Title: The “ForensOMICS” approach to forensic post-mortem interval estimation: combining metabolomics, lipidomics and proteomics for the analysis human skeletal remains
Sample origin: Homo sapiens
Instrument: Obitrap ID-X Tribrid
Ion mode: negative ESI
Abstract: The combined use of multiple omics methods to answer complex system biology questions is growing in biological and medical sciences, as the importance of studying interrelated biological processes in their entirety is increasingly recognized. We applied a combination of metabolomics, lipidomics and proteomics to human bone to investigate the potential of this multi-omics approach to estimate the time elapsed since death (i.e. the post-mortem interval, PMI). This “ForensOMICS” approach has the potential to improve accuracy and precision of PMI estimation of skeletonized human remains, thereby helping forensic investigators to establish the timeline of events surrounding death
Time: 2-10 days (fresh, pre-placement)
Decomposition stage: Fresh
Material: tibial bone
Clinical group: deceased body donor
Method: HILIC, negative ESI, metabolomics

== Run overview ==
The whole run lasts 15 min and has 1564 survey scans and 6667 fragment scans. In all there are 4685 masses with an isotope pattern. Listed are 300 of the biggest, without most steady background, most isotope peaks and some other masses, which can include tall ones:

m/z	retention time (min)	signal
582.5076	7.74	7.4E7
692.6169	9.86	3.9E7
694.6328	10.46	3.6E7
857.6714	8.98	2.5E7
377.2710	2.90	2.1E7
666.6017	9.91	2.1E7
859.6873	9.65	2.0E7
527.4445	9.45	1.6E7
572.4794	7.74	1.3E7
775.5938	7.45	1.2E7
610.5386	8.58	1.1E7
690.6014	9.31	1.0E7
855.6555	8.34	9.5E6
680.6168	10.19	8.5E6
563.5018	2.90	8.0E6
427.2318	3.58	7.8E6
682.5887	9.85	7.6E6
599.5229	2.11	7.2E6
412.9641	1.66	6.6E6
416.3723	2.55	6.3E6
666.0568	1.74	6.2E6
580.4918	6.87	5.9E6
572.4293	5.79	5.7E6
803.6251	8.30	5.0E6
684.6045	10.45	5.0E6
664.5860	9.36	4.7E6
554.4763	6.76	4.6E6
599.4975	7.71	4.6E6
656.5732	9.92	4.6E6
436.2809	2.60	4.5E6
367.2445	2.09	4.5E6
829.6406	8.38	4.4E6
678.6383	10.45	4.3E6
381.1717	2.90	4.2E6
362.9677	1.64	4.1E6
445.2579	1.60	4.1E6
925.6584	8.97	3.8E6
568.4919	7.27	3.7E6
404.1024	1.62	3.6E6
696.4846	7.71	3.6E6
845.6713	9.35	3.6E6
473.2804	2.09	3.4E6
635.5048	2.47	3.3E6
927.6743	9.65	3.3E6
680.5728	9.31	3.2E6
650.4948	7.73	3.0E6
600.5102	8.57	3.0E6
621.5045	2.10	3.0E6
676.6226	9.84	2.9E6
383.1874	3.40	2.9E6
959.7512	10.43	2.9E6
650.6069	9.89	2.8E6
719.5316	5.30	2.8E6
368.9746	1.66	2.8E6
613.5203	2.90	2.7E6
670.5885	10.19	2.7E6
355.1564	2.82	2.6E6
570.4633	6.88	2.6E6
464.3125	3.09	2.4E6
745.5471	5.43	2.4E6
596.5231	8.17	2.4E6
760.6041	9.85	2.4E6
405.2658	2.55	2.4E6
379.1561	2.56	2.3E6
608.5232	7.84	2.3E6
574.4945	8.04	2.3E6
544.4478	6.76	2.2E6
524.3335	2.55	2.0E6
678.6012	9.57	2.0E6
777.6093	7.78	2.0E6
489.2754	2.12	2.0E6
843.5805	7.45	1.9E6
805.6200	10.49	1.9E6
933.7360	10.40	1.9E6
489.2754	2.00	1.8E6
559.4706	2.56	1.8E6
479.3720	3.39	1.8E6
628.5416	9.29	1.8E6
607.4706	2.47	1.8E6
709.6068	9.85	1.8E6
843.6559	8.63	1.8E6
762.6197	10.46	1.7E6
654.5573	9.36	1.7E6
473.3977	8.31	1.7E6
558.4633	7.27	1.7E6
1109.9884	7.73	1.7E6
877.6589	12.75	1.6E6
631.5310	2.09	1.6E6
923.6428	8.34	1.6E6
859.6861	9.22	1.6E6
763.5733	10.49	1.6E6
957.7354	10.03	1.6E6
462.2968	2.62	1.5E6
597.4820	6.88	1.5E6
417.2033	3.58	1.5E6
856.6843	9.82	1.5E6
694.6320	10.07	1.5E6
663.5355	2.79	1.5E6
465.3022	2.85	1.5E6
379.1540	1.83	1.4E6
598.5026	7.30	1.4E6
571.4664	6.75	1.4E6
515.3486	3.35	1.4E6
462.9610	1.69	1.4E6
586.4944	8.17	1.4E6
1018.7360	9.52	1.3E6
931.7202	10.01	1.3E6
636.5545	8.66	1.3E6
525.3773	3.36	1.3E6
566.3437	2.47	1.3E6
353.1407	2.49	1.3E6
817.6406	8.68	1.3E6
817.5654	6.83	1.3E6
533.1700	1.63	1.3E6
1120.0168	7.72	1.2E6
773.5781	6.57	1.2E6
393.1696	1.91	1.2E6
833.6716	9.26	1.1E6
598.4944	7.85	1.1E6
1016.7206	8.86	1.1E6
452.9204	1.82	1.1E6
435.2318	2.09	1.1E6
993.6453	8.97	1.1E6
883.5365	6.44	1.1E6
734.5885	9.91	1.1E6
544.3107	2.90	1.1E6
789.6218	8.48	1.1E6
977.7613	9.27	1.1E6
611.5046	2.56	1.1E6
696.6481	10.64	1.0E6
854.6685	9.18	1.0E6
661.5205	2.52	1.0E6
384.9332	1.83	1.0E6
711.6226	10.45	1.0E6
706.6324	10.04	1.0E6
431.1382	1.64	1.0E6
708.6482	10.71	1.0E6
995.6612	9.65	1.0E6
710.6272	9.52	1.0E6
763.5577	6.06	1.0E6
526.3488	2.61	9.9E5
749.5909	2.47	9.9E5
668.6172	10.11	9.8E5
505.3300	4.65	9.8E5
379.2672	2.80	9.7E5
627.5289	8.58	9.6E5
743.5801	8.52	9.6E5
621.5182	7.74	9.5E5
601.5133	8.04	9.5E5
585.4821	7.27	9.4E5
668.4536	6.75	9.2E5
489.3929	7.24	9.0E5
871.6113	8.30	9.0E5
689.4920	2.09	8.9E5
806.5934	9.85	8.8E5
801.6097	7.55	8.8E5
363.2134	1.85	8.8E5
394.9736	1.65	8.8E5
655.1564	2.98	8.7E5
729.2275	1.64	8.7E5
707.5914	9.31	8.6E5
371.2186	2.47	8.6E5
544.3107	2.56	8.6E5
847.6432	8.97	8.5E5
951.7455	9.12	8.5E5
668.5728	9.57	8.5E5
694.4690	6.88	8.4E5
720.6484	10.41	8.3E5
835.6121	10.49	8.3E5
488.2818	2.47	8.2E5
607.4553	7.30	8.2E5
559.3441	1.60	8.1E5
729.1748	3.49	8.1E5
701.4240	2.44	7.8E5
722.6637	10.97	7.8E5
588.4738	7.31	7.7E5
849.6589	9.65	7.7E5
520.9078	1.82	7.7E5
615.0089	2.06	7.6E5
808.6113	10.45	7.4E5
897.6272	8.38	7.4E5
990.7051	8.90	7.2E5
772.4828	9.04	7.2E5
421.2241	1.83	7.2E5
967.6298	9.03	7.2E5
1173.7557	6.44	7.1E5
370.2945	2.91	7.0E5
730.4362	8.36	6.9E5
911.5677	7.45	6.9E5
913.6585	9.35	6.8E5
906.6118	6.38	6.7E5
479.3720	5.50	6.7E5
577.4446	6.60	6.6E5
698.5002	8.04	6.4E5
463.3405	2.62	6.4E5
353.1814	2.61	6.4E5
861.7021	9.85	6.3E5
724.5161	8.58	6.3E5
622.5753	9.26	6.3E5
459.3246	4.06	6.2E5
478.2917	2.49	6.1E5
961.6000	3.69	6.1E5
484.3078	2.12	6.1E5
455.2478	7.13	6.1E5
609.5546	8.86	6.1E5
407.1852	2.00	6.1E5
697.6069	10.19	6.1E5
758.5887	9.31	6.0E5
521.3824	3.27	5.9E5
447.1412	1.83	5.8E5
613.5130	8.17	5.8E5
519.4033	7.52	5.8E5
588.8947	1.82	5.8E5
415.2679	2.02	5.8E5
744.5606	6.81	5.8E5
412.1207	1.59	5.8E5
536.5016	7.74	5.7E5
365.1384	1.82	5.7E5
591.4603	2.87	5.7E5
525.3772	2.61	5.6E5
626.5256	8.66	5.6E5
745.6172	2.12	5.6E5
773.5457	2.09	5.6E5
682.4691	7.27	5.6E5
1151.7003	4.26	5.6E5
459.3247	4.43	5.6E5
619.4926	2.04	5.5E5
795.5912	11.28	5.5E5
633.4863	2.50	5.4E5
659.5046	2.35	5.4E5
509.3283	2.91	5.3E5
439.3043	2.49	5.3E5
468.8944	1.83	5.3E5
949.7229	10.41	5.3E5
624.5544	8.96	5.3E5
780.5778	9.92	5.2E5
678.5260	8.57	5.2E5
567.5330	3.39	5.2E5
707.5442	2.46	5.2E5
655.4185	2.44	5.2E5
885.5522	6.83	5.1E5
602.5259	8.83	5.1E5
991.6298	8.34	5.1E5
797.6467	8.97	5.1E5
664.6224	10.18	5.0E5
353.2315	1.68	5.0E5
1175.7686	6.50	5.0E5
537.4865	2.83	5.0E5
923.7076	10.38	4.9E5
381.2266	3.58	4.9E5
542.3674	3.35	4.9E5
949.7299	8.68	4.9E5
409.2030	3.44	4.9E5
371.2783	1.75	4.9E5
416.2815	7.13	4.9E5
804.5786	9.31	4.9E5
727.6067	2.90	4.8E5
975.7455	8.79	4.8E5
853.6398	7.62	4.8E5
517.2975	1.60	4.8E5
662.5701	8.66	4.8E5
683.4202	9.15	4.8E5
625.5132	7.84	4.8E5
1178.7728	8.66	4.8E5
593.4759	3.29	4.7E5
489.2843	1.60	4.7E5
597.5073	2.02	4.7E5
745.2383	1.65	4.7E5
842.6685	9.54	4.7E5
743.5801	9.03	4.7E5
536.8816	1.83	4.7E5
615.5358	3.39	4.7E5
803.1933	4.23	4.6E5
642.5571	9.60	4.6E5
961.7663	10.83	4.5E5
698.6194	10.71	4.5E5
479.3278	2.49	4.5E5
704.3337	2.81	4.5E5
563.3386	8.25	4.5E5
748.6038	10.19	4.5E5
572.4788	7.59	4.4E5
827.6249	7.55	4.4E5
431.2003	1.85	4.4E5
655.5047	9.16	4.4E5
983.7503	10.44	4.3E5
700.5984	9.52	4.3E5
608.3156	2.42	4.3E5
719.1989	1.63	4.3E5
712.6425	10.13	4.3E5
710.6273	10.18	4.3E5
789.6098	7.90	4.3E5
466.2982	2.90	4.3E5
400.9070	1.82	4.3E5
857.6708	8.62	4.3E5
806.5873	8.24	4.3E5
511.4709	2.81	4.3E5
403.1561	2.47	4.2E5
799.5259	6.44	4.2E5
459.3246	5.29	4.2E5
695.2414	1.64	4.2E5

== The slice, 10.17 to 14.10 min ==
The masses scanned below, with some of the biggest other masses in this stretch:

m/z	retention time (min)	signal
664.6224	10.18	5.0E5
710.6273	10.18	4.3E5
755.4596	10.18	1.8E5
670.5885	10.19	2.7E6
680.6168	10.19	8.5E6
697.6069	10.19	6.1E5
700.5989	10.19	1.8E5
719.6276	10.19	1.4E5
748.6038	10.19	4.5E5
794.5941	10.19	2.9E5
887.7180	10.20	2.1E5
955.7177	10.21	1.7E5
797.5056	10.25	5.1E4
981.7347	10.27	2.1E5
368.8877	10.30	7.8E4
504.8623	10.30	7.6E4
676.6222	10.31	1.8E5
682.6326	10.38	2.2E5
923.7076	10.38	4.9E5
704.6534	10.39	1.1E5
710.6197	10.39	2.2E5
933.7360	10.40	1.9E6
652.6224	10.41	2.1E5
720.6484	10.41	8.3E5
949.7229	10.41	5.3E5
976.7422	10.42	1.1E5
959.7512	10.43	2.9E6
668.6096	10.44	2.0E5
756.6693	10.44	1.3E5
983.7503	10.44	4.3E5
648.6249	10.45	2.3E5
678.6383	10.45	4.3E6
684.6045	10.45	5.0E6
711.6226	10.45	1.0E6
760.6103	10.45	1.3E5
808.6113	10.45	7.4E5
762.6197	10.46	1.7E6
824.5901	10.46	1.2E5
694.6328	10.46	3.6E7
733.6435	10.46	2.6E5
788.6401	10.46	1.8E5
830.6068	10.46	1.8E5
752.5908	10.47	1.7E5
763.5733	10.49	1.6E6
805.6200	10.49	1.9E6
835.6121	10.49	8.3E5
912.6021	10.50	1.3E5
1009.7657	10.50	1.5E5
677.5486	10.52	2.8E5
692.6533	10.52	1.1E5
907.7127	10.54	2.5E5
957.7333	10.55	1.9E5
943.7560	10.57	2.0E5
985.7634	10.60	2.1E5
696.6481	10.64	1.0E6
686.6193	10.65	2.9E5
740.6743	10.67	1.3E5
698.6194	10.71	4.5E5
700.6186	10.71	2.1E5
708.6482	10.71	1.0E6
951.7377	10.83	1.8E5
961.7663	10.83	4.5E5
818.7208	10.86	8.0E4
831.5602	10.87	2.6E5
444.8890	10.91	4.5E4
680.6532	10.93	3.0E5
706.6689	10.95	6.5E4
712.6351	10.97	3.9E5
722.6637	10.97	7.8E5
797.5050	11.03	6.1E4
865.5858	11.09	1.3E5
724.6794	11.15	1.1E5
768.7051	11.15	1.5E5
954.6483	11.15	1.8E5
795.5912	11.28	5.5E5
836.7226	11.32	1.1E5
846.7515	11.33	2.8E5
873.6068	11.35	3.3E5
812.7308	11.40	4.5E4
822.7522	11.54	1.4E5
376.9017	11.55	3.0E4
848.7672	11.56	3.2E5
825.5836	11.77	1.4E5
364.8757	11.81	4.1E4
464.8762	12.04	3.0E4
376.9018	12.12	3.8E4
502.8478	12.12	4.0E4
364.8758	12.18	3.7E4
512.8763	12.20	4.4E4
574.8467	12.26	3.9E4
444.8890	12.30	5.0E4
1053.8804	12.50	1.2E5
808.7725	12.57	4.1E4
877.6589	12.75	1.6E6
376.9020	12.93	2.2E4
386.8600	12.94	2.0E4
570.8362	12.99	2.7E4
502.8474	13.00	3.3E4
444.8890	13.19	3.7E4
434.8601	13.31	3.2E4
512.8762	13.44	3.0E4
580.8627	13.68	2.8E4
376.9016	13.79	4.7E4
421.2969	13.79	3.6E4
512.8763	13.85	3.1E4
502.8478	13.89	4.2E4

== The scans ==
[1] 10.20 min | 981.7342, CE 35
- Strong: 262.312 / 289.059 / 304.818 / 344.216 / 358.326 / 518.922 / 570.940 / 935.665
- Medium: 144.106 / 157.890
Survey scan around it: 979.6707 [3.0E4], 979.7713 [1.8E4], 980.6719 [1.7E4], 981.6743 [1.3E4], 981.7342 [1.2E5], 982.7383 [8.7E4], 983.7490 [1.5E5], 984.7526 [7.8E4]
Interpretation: Tentative composition C60H101O10-. This ion alone may not settle the call. Much of the strong signal is not assigned to this ion.

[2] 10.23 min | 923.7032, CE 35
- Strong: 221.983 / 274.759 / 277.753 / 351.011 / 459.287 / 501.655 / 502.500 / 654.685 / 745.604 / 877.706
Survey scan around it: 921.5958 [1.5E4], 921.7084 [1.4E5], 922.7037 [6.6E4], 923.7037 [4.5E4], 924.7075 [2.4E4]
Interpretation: Tentative composition C50H101ClN2O8P-. This ion alone may not settle the call.

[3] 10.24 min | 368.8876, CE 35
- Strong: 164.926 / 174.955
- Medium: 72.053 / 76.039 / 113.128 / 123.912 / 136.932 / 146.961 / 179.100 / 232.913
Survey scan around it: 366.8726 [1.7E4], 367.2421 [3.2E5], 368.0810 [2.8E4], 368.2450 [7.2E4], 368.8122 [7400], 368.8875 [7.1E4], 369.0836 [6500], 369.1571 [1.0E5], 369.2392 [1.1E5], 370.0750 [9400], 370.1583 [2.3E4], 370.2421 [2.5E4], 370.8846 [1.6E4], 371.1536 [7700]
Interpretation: Likely inorganic or metal-containing ion. Estimated probability 0.80. The spectrum may be mixed.

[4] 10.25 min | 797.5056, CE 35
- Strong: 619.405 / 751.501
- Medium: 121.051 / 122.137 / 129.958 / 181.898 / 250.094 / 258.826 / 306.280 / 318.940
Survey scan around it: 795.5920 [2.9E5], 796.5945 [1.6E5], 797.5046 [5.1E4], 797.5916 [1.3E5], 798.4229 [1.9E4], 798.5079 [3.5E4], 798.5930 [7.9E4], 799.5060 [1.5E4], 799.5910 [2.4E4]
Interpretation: Unassigned. The spectrum may be mixed.

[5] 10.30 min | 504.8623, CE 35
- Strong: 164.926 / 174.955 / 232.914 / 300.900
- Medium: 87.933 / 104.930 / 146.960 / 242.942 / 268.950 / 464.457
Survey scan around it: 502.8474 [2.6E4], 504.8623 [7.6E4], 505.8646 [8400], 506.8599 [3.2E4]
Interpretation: Likely inorganic or metal-containing ion. Estimated probability 0.80.

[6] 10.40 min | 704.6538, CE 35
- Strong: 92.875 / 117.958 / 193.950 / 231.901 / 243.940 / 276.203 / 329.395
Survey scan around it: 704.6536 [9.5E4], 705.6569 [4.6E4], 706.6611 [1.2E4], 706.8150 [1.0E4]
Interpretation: Tentative composition C45H86NO4-. This ion alone may not settle the call. Much of the strong signal is not assigned to this ion.

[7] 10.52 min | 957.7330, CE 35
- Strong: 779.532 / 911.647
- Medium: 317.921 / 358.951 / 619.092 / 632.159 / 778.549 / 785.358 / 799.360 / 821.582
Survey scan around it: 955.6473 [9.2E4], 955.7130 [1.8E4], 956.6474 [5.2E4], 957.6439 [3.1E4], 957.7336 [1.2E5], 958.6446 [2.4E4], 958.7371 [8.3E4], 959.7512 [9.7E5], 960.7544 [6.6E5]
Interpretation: Tentative composition C56H100F3O8-. This ion alone may not settle the call. Much of the strong signal is not assigned to this ion.

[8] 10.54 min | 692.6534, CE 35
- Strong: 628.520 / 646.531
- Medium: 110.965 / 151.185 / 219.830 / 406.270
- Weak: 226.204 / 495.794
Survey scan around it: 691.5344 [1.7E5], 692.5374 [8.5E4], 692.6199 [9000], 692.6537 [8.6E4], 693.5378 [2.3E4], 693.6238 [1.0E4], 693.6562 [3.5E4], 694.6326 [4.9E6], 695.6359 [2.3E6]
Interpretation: Likely inorganic or metal-containing ion. Estimated probability 0.65. The spectrum may be mixed.

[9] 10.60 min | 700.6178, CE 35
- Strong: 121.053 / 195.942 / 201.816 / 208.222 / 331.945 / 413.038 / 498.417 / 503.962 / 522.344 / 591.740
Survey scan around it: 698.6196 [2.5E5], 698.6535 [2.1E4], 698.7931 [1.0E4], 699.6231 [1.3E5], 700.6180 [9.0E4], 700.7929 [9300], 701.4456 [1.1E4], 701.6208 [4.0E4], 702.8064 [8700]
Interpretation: Tentative composition C43H83NNaO4-. This ion alone may not settle the call. Much of the strong signal is not assigned to this ion.

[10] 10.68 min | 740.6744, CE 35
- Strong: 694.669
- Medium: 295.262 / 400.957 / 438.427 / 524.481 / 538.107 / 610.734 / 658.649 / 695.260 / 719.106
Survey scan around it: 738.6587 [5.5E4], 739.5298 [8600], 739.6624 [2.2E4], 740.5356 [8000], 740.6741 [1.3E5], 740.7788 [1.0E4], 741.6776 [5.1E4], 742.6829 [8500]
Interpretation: Precursor loses CH2O2 to 694.669. Assigned ions: 694.669 C44H88NO4-, 438.427 C28H56NO2-. Tentative composition C45H90NO6-. Estimated probability 0.89. Class: Sphingolipids.

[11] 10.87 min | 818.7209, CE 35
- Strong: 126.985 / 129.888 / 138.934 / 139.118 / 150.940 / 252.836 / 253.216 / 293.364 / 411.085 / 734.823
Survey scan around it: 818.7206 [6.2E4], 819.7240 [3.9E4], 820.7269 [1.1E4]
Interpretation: Tentative composition C51H96NO6-. This ion alone may not settle the call. Much of the strong signal is not assigned to this ion.

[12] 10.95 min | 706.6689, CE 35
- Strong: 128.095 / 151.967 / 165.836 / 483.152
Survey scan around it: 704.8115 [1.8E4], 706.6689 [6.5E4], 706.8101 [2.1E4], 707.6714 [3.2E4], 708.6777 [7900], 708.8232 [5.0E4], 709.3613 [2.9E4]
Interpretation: Tentative composition C45H88NO4-. This ion alone may not settle the call. Much of the strong signal is not assigned to this ion.

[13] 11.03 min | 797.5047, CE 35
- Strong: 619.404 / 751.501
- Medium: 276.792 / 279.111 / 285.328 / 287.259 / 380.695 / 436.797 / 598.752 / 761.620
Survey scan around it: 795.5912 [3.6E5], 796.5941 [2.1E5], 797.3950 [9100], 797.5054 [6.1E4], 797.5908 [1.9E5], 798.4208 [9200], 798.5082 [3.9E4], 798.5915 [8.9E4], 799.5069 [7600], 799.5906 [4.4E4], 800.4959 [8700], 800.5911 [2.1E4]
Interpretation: Precursor loses CH2O2 to 751.501. The spectrum may be mixed.

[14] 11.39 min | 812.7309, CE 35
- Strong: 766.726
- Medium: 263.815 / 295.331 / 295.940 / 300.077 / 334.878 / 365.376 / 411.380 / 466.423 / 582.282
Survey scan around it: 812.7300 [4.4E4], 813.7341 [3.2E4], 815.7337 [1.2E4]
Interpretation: Precursor loses CH2O2 to 766.726. Tentative composition C49H98NO7-. Estimated probability 0.89.

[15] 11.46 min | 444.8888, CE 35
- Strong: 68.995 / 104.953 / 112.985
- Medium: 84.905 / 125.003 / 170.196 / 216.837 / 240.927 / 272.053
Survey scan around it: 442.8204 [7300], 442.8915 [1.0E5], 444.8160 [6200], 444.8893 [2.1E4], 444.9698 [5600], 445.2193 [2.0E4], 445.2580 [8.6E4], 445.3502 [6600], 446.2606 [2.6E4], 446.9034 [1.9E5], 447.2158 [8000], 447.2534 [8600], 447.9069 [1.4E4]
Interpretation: Likely inorganic or metal-containing ion. Estimated probability 0.80. The spectrum may be mixed.

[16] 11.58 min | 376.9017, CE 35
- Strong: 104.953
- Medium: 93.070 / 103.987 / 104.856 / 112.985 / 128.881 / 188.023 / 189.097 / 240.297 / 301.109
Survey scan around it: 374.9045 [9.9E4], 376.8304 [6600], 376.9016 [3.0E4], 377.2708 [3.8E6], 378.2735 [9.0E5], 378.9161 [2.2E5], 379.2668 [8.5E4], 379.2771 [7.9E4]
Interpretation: Likely inorganic or metal-containing ion. Estimated probability 0.65. The spectrum may be mixed.

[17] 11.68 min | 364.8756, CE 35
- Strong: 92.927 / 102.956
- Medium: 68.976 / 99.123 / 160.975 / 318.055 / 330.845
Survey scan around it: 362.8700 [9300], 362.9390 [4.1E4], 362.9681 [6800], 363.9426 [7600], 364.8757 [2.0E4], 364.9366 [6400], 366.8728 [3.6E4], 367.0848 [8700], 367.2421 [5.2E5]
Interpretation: Likely salt cluster ion: C4O4Cl2F6Na3-. Estimated probability 0.79.

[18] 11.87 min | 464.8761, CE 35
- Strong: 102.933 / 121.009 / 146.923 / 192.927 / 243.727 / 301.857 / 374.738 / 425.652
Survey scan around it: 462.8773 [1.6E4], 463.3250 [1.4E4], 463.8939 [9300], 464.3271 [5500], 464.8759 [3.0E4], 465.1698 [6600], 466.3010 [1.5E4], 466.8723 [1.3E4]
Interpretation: Likely inorganic or metal-containing ion. Estimated probability 0.65.

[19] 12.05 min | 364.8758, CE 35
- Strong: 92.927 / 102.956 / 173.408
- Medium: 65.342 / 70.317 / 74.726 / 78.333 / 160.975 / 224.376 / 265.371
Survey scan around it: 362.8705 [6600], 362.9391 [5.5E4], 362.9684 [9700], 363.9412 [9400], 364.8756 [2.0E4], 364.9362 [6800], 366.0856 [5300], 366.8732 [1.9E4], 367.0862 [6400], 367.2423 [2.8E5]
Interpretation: Likely salt cluster ion: C4O4Cl2F6Na3-. Estimated probability 0.79.

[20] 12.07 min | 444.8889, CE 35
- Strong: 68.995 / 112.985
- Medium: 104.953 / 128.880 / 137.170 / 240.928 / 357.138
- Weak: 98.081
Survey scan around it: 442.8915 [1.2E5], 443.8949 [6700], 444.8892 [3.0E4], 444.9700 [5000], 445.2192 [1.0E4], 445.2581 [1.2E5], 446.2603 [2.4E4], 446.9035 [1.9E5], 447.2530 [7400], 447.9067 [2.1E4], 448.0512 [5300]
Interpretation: Likely inorganic or metal-containing ion. Estimated probability 0.80. The spectrum may be mixed.

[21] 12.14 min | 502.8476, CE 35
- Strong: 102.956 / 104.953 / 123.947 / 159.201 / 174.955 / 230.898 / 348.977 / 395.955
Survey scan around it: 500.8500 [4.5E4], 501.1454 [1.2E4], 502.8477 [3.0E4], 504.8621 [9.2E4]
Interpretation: Likely inorganic or metal-containing ion. Estimated probability 0.65.

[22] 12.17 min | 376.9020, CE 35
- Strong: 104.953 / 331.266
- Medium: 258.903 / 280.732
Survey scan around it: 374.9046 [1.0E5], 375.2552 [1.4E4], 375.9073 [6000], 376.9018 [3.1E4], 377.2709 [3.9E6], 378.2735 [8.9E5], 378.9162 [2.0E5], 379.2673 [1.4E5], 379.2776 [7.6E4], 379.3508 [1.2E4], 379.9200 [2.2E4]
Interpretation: Likely inorganic or metal-containing ion. Estimated probability 0.65. The spectrum may be mixed.

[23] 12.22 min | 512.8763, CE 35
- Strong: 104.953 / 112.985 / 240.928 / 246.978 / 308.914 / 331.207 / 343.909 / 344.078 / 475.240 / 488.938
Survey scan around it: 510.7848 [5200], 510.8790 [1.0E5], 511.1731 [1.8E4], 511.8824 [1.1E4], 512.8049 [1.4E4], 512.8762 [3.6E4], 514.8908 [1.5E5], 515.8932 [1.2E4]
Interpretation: Likely inorganic or metal-containing ion. Estimated probability 0.65.

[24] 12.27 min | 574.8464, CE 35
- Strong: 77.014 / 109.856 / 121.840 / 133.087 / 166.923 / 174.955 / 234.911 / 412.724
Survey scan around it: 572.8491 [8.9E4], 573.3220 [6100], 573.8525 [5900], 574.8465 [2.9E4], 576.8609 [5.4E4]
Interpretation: Likely inorganic or metal-containing ion. Estimated probability 0.65.

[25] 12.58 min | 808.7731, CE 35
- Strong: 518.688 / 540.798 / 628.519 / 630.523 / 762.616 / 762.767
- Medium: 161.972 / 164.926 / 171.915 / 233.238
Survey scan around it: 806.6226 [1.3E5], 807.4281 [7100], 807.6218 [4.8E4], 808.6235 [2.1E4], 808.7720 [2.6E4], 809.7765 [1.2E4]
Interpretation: Precursor loses CH2O2 to 762.767. Tentative composition C51H102NO5-. This scan alone may not settle the call. Much of the strong signal is not assigned to this ion.

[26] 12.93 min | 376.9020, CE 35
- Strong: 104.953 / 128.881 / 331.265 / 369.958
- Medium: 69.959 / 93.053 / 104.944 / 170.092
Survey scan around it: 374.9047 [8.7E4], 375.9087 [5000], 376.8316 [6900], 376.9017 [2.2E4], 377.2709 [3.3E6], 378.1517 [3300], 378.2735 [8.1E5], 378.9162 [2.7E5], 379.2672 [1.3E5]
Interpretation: Likely inorganic or metal-containing ion. Estimated probability 0.65. The spectrum may be mixed.

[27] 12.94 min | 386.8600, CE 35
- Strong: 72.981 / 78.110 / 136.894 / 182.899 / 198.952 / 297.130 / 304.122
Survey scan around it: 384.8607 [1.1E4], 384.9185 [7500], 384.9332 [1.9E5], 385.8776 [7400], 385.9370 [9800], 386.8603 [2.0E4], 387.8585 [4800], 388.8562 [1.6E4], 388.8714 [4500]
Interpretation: Likely inorganic or metal-containing ion. Estimated probability 0.65.

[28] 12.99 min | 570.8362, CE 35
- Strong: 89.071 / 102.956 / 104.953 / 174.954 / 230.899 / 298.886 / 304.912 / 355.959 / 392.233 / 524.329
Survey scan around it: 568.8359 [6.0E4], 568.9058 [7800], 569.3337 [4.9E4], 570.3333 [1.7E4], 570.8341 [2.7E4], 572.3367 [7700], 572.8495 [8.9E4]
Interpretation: Likely inorganic or metal-containing ion. Estimated probability 0.65.

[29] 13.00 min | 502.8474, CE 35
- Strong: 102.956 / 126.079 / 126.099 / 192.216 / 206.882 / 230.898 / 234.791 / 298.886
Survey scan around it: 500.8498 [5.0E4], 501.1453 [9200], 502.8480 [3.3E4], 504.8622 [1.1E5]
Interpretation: Likely inorganic or metal-containing ion. Estimated probability 0.65.

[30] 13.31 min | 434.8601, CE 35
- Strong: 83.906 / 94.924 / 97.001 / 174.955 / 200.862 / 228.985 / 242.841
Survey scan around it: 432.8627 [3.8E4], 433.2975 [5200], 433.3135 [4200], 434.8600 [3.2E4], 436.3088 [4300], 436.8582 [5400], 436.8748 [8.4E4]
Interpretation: Likely inorganic or metal-containing ion. Estimated probability 0.65.

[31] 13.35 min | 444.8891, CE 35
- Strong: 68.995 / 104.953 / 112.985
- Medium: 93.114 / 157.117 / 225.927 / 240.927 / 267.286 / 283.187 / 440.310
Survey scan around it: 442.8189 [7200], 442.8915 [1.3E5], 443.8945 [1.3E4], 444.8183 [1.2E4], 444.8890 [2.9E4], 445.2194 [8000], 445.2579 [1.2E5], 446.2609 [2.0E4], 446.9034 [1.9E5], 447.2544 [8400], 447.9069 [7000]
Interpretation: Likely inorganic or metal-containing ion. Estimated probability 0.80. The spectrum may be mixed.

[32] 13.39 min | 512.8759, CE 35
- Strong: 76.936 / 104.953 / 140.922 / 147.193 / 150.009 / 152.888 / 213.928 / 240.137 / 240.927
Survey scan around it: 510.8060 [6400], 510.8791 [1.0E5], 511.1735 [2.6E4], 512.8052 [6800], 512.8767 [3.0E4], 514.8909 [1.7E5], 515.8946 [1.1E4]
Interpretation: Likely inorganic or metal-containing ion. Estimated probability 0.65.

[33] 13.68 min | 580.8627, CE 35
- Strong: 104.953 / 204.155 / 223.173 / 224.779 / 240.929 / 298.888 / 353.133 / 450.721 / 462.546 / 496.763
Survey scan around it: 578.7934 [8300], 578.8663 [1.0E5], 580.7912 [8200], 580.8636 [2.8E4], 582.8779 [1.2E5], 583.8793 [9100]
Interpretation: Likely inorganic or metal-containing ion. Estimated probability 0.65.

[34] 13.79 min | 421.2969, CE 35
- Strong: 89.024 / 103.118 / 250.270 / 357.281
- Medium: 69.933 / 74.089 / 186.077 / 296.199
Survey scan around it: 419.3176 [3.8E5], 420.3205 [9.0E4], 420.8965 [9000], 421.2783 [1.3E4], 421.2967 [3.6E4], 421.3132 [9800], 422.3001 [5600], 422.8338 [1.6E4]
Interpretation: Precursor loses CH2O2 + H2O to 357.281. Candidate ion formulas, none certain: C25H41O5- 0.55. Top candidate: [M-H]- of C25H42O5. Assuming C25H41O5-: peaks explained: 357.281 C24H37O2-, 89.024 C3H5O3-.

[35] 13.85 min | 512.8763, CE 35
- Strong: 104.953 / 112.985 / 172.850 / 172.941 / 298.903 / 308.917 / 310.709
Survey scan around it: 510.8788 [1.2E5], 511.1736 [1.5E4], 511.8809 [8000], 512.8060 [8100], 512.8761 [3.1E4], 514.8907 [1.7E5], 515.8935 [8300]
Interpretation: Likely inorganic or metal-containing ion. Estimated probability 0.65.

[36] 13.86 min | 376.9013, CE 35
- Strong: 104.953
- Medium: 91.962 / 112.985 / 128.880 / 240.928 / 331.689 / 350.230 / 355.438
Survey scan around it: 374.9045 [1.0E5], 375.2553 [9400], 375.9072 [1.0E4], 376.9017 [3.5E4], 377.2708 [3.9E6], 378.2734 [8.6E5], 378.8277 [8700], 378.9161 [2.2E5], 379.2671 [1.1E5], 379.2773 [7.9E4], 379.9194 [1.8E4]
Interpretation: Likely inorganic or metal-containing ion. Estimated probability 0.80. The spectrum may be mixed.

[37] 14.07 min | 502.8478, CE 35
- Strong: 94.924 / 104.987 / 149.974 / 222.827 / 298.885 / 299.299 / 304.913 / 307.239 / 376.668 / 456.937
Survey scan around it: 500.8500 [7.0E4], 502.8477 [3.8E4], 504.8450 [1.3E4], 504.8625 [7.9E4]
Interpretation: Likely inorganic or metal-containing ion. Estimated probability 0.65.

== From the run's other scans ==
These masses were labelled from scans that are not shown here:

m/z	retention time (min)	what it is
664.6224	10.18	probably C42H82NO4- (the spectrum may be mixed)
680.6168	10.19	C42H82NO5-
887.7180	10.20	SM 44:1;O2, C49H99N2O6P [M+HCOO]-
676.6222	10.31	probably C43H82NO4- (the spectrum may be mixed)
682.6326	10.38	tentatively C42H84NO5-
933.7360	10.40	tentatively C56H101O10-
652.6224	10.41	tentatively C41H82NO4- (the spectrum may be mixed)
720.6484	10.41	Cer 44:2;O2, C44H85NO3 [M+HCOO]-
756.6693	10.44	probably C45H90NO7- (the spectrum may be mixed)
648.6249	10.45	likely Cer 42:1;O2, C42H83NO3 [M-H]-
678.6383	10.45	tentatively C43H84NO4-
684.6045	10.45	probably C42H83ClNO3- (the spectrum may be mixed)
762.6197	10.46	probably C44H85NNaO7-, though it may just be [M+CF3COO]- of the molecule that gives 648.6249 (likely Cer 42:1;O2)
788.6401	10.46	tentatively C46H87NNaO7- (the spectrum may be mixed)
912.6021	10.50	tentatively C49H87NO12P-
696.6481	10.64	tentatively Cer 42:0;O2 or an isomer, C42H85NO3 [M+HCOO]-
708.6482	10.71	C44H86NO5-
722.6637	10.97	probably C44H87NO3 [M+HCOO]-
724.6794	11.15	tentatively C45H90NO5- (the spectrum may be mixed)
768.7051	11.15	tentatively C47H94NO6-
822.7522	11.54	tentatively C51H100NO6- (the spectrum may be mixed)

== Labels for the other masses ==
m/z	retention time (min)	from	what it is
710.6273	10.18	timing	probably [M+HCOO]- of the molecule that gives 664.6224 (C42H83NO4)
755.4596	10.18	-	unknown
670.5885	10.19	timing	probably [M+Cl]- of the molecule that gives 680.6168 (C41H81NO3)
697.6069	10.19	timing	probably [M+NO3]- of the molecule that gives 680.6168 (C41H81NO3)
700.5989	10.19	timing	probably [M+Cl]- of the molecule that gives 664.6224 (C42H83NO4)
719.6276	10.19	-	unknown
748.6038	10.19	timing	probably [M+HCOO+HCOONa]- of the molecule that gives 680.6168 (C41H81NO3)
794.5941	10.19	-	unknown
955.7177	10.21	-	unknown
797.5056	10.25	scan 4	unknown
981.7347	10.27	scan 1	tentatively C60H101O10- (the spectrum may be mixed)
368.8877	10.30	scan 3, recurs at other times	probably an inorganic or metal-containing ion (perhaps background, or a peak's tail)
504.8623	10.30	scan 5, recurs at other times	probably an inorganic or metal-containing ion (perhaps background, or a peak's tail)
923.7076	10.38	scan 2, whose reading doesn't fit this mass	unknown
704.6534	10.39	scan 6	tentatively C45H86NO4- (the spectrum may be mixed)
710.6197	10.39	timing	probably [M+Cl]- of the molecule that gives 720.6484 (Cer 44:2;O2)
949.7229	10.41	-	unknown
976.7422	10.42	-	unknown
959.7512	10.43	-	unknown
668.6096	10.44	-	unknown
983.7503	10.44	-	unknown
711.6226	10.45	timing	probably [M+NO3]- of the molecule that gives 648.6249 (likely Cer 42:1;O2)
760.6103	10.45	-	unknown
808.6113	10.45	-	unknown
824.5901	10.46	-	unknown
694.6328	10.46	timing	probably [M+HCOO]- of the molecule that gives 648.6249 (likely Cer 42:1;O2)
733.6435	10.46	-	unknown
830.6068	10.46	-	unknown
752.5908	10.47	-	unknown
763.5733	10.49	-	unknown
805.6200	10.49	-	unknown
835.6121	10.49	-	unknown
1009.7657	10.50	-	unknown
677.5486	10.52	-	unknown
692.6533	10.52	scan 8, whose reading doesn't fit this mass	unknown
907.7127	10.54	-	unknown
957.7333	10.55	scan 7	tentatively C56H100F3O8- (the spectrum may be mixed)
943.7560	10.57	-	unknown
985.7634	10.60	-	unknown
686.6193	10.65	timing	probably [M+Cl]- of the molecule that gives 696.6481 (tentatively Cer 42:0;O2 or an isomer)
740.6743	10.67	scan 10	tentatively C45H90NO6-
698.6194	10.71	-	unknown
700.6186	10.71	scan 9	tentatively C43H83NNaO4- (the spectrum may be mixed)
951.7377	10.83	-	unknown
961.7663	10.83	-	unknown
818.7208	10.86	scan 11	tentatively C51H96NO6- (the spectrum may be mixed)
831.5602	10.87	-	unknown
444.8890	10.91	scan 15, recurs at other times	probably an inorganic or metal-containing ion (perhaps background, or a peak's tail)
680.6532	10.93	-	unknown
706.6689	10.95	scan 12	tentatively C45H88NO4- (the spectrum may be mixed)
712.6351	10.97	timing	probably [M+Cl]- of the molecule that gives 722.6637 (C44H87NO3)
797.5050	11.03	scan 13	unknown
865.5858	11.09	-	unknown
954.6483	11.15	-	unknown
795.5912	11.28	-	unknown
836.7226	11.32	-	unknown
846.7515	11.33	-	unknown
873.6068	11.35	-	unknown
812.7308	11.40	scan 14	tentatively C49H98NO7-
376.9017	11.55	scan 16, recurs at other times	probably an inorganic or metal-containing ion (perhaps background, or a peak's tail)
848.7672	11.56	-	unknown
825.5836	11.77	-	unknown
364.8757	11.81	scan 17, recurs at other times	probably a salt cluster ion (perhaps background, or a peak's tail)
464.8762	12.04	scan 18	probably an inorganic or metal-containing ion
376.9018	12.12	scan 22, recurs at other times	probably an inorganic or metal-containing ion (perhaps background, or a peak's tail)
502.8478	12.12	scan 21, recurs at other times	probably an inorganic or metal-containing ion (perhaps background, or a peak's tail)
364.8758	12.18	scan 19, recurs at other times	probably a salt cluster ion (perhaps background, or a peak's tail)
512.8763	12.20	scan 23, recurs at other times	probably an inorganic or metal-containing ion (perhaps background, or a peak's tail)
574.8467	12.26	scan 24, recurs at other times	probably an inorganic or metal-containing ion (perhaps background, or a peak's tail)
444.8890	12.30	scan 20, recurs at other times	probably an inorganic or metal-containing ion (perhaps background, or a peak's tail)
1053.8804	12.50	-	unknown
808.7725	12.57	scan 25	tentatively C51H102NO5- (the spectrum may be mixed)
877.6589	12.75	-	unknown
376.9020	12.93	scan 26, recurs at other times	probably an inorganic or metal-containing ion (perhaps background, or a peak's tail)
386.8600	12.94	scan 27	probably an inorganic or metal-containing ion
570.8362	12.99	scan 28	probably an inorganic or metal-containing ion
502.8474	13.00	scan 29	probably an inorganic or metal-containing ion
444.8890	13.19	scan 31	probably an inorganic or metal-containing ion
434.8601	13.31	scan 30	probably an inorganic or metal-containing ion
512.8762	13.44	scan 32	probably an inorganic or metal-containing ion
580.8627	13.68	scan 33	probably an inorganic or metal-containing ion
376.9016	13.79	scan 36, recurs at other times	probably an inorganic or metal-containing ion (perhaps background, or a peak's tail)
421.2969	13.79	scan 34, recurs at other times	unknown (perhaps background, or a peak's tail)
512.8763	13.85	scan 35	probably an inorganic or metal-containing ion
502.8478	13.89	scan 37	probably an inorganic or metal-containing ion

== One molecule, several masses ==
- At 10.18 min, 3 masses probably come from one molecule, C42H83NO4: 664.6224 [M-H]-, 710.6273 [M+HCOO]- and 700.5989 [M+Cl]-.
- At 10.19 min, 4 masses probably come from one molecule, C41H81NO3: 680.6168 [M+HCOO]-, 670.5885 [M+Cl]-, 697.6069 [M+NO3]- and 748.6038 [M+HCOO+HCOONa]-.
- At 10.41 min, 2 masses probably come from one molecule, Cer 44:2;O2 (C44H85NO3): 720.6484 [M+HCOO]- and 710.6197 [M+Cl]-.
- At 10.45 min, 3 masses probably come from one molecule, likely Cer 42:1;O2 (C42H83NO3): 648.6249 [M-H]-, 694.6328 [M+HCOO]- and 711.6226 [M+NO3]-.
- At 10.64 min, 2 masses probably come from one molecule, tentatively Cer 42:0;O2 or an isomer (C42H85NO3): 696.6481 [M+HCOO]- and 686.6193 [M+Cl]-.
- At 10.97 min, 2 masses probably come from one molecule, C44H87NO3: 722.6637 [M+HCOO]- and 712.6351 [M+Cl]-.